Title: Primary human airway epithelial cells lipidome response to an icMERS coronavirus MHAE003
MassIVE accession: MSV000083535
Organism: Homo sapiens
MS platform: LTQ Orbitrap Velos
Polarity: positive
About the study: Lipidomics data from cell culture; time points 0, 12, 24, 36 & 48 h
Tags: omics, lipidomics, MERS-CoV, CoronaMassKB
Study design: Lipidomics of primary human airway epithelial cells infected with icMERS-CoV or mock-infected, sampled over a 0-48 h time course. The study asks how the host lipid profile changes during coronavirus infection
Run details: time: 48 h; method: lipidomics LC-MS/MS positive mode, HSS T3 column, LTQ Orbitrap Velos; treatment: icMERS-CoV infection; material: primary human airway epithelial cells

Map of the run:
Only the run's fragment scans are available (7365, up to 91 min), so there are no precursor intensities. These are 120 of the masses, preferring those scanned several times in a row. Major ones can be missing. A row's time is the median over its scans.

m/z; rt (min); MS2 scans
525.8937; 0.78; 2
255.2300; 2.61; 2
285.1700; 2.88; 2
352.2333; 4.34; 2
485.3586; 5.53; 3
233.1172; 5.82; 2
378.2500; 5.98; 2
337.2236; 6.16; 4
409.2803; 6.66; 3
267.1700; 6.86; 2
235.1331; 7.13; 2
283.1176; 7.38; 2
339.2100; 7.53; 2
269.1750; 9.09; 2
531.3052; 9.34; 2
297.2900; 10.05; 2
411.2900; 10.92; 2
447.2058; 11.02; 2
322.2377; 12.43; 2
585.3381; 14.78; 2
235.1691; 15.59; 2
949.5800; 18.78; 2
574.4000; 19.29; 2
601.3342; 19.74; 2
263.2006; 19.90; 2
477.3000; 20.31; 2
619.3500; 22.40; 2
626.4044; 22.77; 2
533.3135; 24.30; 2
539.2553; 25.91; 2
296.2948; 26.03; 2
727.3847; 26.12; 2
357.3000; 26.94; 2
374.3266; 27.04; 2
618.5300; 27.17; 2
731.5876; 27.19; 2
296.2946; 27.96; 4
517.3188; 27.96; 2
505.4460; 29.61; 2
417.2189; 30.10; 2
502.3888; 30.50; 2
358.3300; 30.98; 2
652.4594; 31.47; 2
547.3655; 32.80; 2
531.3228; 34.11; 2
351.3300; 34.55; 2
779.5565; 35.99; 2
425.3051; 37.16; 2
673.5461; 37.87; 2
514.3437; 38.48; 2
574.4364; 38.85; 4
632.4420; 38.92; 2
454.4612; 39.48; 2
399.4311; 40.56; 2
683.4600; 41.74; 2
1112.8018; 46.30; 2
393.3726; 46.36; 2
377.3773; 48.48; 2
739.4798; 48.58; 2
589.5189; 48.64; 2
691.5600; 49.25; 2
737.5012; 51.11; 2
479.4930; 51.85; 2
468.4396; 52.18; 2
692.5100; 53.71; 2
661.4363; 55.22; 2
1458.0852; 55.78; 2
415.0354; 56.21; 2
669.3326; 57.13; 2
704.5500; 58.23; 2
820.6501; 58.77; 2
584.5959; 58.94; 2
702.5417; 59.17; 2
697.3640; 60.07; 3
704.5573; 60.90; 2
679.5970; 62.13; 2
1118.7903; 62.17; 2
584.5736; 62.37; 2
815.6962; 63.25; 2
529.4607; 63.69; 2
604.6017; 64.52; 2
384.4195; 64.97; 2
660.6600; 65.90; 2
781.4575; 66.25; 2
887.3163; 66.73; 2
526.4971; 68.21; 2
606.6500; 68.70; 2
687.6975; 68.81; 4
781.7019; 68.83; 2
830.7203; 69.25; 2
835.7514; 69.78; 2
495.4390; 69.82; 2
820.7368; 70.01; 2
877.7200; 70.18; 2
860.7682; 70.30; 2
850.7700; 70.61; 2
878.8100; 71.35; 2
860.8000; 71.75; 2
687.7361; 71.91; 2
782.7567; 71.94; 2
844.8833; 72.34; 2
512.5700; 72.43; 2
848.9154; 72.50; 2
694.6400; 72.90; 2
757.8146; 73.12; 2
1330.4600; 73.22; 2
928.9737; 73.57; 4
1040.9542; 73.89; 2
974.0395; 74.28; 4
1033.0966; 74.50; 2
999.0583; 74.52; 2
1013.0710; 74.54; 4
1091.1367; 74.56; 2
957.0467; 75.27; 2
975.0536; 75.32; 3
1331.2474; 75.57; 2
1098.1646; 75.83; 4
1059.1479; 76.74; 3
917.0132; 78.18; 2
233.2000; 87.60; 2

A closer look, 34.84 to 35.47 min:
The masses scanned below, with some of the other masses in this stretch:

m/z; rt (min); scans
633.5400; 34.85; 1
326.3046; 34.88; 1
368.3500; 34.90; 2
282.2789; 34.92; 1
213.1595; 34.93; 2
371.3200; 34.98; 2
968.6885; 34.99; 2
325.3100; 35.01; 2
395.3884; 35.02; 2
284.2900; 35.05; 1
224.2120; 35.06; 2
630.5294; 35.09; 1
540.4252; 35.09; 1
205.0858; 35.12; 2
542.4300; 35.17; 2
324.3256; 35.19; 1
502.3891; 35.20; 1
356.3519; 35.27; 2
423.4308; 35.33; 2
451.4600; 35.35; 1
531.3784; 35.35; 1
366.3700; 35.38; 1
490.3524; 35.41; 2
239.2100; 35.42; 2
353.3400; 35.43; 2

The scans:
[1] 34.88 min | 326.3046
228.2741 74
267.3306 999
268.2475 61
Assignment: The ion is C20H40NO2+. This scan alone may not settle the call. Some main peaks are unassigned, so the spectrum may be mixed.

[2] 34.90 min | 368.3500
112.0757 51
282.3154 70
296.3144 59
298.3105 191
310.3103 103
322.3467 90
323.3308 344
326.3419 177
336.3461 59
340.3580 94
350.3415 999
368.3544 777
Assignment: Ion formula probably C23H46NO2+. This scan alone may not settle the call.
Peak assignments: 368.3544 precursor; 350.3415 C23H44NO+ (H2O lost); 340.3580 C22H46NO+ (CO lost); 326.3419 C21H44NO+ (C2H2O lost); 323.3308 C22H43O+ (CH3NO lost); 322.3467 C22H44N+ (CH2O2 lost); 310.3103 C20H40NO+ (C3H6O lost); 298.3105 C19H40NO+ (C4H6O lost); 282.3154 C19H40N+ (C4H6O2 lost)

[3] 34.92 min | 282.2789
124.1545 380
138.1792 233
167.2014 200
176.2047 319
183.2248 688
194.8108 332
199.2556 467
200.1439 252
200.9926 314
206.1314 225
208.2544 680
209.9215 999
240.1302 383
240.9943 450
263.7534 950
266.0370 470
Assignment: Ion formula probably C18H36NO+. Some main peaks are unassigned, so the spectrum may be mixed.

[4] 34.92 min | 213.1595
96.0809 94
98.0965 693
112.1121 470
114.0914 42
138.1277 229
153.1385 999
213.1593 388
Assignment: C11H21N2O2+; most likely C11H20N2O2 as [M+H]+. No structure assigned.
Peak assignments: 213.1593 precursor; 153.1385 C9H17N2+ (C2H4O2 lost); 138.1277 C9H16N+ (C2H5NO2 lost); 114.0914 C6H12NO+ (C5H9NO lost); 112.1121 C7H14N+; 98.0965 C6H12N+; 96.0809 C6H10N+

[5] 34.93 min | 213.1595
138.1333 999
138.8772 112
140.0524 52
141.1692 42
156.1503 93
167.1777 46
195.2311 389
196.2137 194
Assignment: Ion formula probably C11H21N2O2+. Some main peaks are unassigned, so the spectrum may be mixed.

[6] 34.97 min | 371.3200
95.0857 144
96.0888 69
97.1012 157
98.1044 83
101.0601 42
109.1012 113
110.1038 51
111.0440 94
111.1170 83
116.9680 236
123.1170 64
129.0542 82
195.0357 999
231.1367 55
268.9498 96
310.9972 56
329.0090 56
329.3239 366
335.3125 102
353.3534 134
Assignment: Small ions: 123.1170 C9H15+, 111.1170 C8H15+, 109.1012 C8H13+, 97.1012 C7H13+, 95.0857 C7H11+. Formula: undetermined. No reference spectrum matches.

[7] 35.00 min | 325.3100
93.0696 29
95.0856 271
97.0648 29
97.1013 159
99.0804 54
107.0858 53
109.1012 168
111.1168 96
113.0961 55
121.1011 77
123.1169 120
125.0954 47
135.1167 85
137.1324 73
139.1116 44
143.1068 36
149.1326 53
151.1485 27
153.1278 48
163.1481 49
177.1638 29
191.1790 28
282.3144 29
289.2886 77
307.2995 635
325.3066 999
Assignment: C21H41O2+; most likely C21H40O2 as [M+H]+. No structure assigned.
Peak assignments: 325.3066 precursor; 307.2995 C21H39O+ (H2O lost); 289.2886 C21H37+ (2 H2O lost); 177.1638 C13H21+; 163.1481 C12H19+; 153.1278 C10H17O+; 151.1485 C11H19+; 149.1326 C11H17+; 143.1068 C8H15O2+; 139.1116 C9H15O+; 137.1324 C10H17+; 135.1167 C10H15+; 125.0954 C8H13O+; 123.1169 C9H15+; 121.1011 C9H13+; 113.0961 C7H13O+; 111.1168 C8H15+; 109.1012 C8H13+; 107.0858 C8H11+; 99.0804 C6H11O+; 97.1013 C7H13+; 97.0648 C6H9O+; 95.0856 C7H11+; 93.0696 C7H9+

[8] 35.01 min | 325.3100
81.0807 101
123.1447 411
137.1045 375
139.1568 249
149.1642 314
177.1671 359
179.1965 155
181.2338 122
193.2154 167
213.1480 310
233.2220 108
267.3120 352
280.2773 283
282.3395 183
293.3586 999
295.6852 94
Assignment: The ion is C21H41O2+. This scan alone may not settle the call. Some main peaks are unassigned, so the spectrum may be mixed.

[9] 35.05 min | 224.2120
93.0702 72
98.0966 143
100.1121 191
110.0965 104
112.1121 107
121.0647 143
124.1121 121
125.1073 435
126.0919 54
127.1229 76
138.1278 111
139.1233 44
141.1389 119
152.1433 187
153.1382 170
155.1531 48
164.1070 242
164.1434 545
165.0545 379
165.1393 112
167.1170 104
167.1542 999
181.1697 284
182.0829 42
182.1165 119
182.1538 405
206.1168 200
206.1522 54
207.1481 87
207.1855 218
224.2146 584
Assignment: Ion formula probably C13H26N3+. The call may need more than this one scan.
Peak assignments: 224.2146 precursor; 207.1855 C13H23N2+ (NH3 lost); 181.1697 C11H21N2+ (C2H5N lost); 167.1542 C10H19N2+ (C3H7N lost); 165.1393 C10H17N2+ (C3H9N lost); 164.1434 C11H18N+ (C2H8N2 lost); 153.1382 C9H17N2+ (C4H9N lost); 152.1433 C10H18N+ (C3H8N2 lost); 141.1389 C8H17N2+ (C5H9N lost); 139.1233 C8H15N2+ (C5H11N lost); 138.1278 C9H16N+ (C4H10N2 lost); 127.1229 C7H15N2+ (C6H11N lost); 125.1073 C7H13N2+ (C6H13N lost); 124.1121 C8H14N+; 112.1121 C7H14N+; 110.0965 C7H12N+; 100.1121 C6H14N+; 98.0966 C6H12N+; 93.0702 C7H9+

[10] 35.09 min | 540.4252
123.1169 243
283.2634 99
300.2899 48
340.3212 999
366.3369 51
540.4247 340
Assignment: C31H58NO6+; most likely C31H57NO6 as [M+H]+. No structure assigned. Class: Fatty Acyls.
Candidates for C31H57NO6 [M+H]+, with the chance of each: CCCCCCCCCCCCCCCC(=O)OCCN1C(C)(C)CC(OC(=O)CCC(=O)O)CC1(C)C (in silico) 0.22; something else 0.78
Peak assignments: 540.4247 precursor; 366.3369 C23H44NO2+; 340.3212 C21H42NO2+; 300.2899 C18H38NO2+; 283.2634 C18H35O2+; 123.1169 C9H15+

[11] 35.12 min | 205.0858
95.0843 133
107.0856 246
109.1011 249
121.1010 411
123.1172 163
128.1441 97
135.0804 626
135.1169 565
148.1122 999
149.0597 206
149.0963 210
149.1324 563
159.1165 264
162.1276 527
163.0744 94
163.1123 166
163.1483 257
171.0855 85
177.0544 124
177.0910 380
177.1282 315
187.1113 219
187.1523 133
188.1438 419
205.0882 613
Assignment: Ion formula probably C12H13O3+. The call may need more than this one scan.

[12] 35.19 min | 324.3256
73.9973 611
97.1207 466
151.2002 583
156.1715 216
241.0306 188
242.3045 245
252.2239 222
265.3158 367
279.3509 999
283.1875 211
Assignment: Ion formula probably C21H42NO+. This scan alone may not settle the call. Some main peaks are unassigned, so the spectrum may be mixed.

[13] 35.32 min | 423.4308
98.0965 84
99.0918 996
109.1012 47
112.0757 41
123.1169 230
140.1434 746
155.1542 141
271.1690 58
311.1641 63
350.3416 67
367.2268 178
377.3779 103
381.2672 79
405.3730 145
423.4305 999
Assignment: Tentatively N-(2,2,6,6-tetramethylpiperidin-4-yl)octadecanamide, CCCCCCCCCCCCCCCCCC(=O)NC1CC(C)(C)NC(C)(C)C1 or a related isomer (C27H54N2O, [M+H]+).
Peak assignments: 423.4305 precursor; 377.3779 C26H49O+ (CH6N2 lost); 350.3416 C23H44NO+ (C4H11N lost); 155.1542 C9H19N2+; 140.1434 C9H18N+; 123.1169 C9H15+; 112.0757 C6H10NO+; 109.1012 C8H13+; 99.0918 C5H11N2+; 98.0965 C6H12N+

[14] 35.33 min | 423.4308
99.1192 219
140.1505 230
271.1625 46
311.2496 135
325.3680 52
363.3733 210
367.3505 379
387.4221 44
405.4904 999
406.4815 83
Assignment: Ion formula probably C27H55N2O+. This scan alone may not settle the call. Some main peaks are unassigned, so the spectrum may be mixed.

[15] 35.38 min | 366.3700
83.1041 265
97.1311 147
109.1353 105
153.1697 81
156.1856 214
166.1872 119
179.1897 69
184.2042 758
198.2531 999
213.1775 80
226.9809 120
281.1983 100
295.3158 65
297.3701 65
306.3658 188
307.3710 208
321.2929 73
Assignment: Ion formula probably C24H48NO+. This scan alone may not settle the call. Some main peaks are unassigned, so the spectrum may be mixed.

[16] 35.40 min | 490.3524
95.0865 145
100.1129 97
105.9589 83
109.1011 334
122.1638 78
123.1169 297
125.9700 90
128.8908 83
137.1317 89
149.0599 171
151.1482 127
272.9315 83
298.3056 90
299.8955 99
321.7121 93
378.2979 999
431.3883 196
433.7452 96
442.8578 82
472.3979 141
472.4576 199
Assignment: Ion formula probably C29H48NO5+. This scan alone may not settle the call.
Peak assignments: 378.2979 C23H40NO3+; 151.1482 C11H19+; 149.0599 C9H9O2+; 137.1317 C10H17+; 123.1169 C9H15+; 109.1011 C8H13+; 100.1129 C6H14N+; 95.0865 C7H11+

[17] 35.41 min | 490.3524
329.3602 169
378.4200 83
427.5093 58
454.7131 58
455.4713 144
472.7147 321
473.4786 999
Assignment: Ion formula probably C29H48NO5+. This scan alone may not settle the call. Some main peaks are unassigned, so the spectrum may be mixed.

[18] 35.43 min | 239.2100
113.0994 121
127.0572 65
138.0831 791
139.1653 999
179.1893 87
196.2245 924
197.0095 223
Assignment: The ion is C14H27N2O+. This scan alone may not settle the call. Some main peaks are unassigned, so the spectrum may be mixed.

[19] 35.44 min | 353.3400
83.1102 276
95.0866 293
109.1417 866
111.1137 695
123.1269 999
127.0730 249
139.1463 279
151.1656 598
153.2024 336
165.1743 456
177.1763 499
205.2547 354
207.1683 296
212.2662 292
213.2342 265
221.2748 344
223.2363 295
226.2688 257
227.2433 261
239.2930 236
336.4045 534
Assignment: The ion is C23H45O2+. This scan alone may not settle the call. Some main peaks are unassigned, so the spectrum may be mixed.

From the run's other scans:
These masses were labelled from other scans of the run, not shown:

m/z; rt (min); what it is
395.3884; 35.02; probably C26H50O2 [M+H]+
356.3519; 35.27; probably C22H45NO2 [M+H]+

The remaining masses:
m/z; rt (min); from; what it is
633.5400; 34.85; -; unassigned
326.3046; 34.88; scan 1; probably C20H40NO2+ (the spectrum may be mixed)
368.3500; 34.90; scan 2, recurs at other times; tentatively C23H46NO2+ (perhaps background, or a peak's tail)
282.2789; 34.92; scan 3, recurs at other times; tentatively C18H36NO+ (the spectrum may be mixed) (perhaps background, or a peak's tail)
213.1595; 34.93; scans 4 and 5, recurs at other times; probably C11H20N2O2 [M+H]+ (perhaps background, or a peak's tail)
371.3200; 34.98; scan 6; unassigned
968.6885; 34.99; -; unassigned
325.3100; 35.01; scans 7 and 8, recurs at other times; probably C21H40O2 [M+H]+ (perhaps background, or a peak's tail)
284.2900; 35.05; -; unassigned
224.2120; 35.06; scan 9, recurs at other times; tentatively C13H26N3+ (perhaps background, or a peak's tail)
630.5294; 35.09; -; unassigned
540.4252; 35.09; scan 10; probably C31H57NO6 [M+H]+
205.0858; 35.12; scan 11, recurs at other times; tentatively C12H13O3+ (perhaps background, or a peak's tail)
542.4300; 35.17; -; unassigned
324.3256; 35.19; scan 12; tentatively C21H42NO+ (the spectrum may be mixed)
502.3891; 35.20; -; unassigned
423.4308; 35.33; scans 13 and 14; tentatively N-(2,2,6,6-tetramethylpiperidin-4-yl)octadecanamide or an isomer, C27H54N2O [M+H]+, usually a lab contaminant
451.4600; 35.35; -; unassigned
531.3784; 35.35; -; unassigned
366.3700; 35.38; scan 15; tentatively C24H48NO+ (the spectrum may be mixed)
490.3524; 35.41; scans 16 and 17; tentatively C29H48NO5+
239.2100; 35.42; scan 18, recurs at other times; probably C14H27N2O+ (the spectrum may be mixed) (perhaps background, or a peak's tail)
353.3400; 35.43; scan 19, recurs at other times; probably C23H45O2+ (the spectrum may be mixed) (perhaps background, or a peak's tail)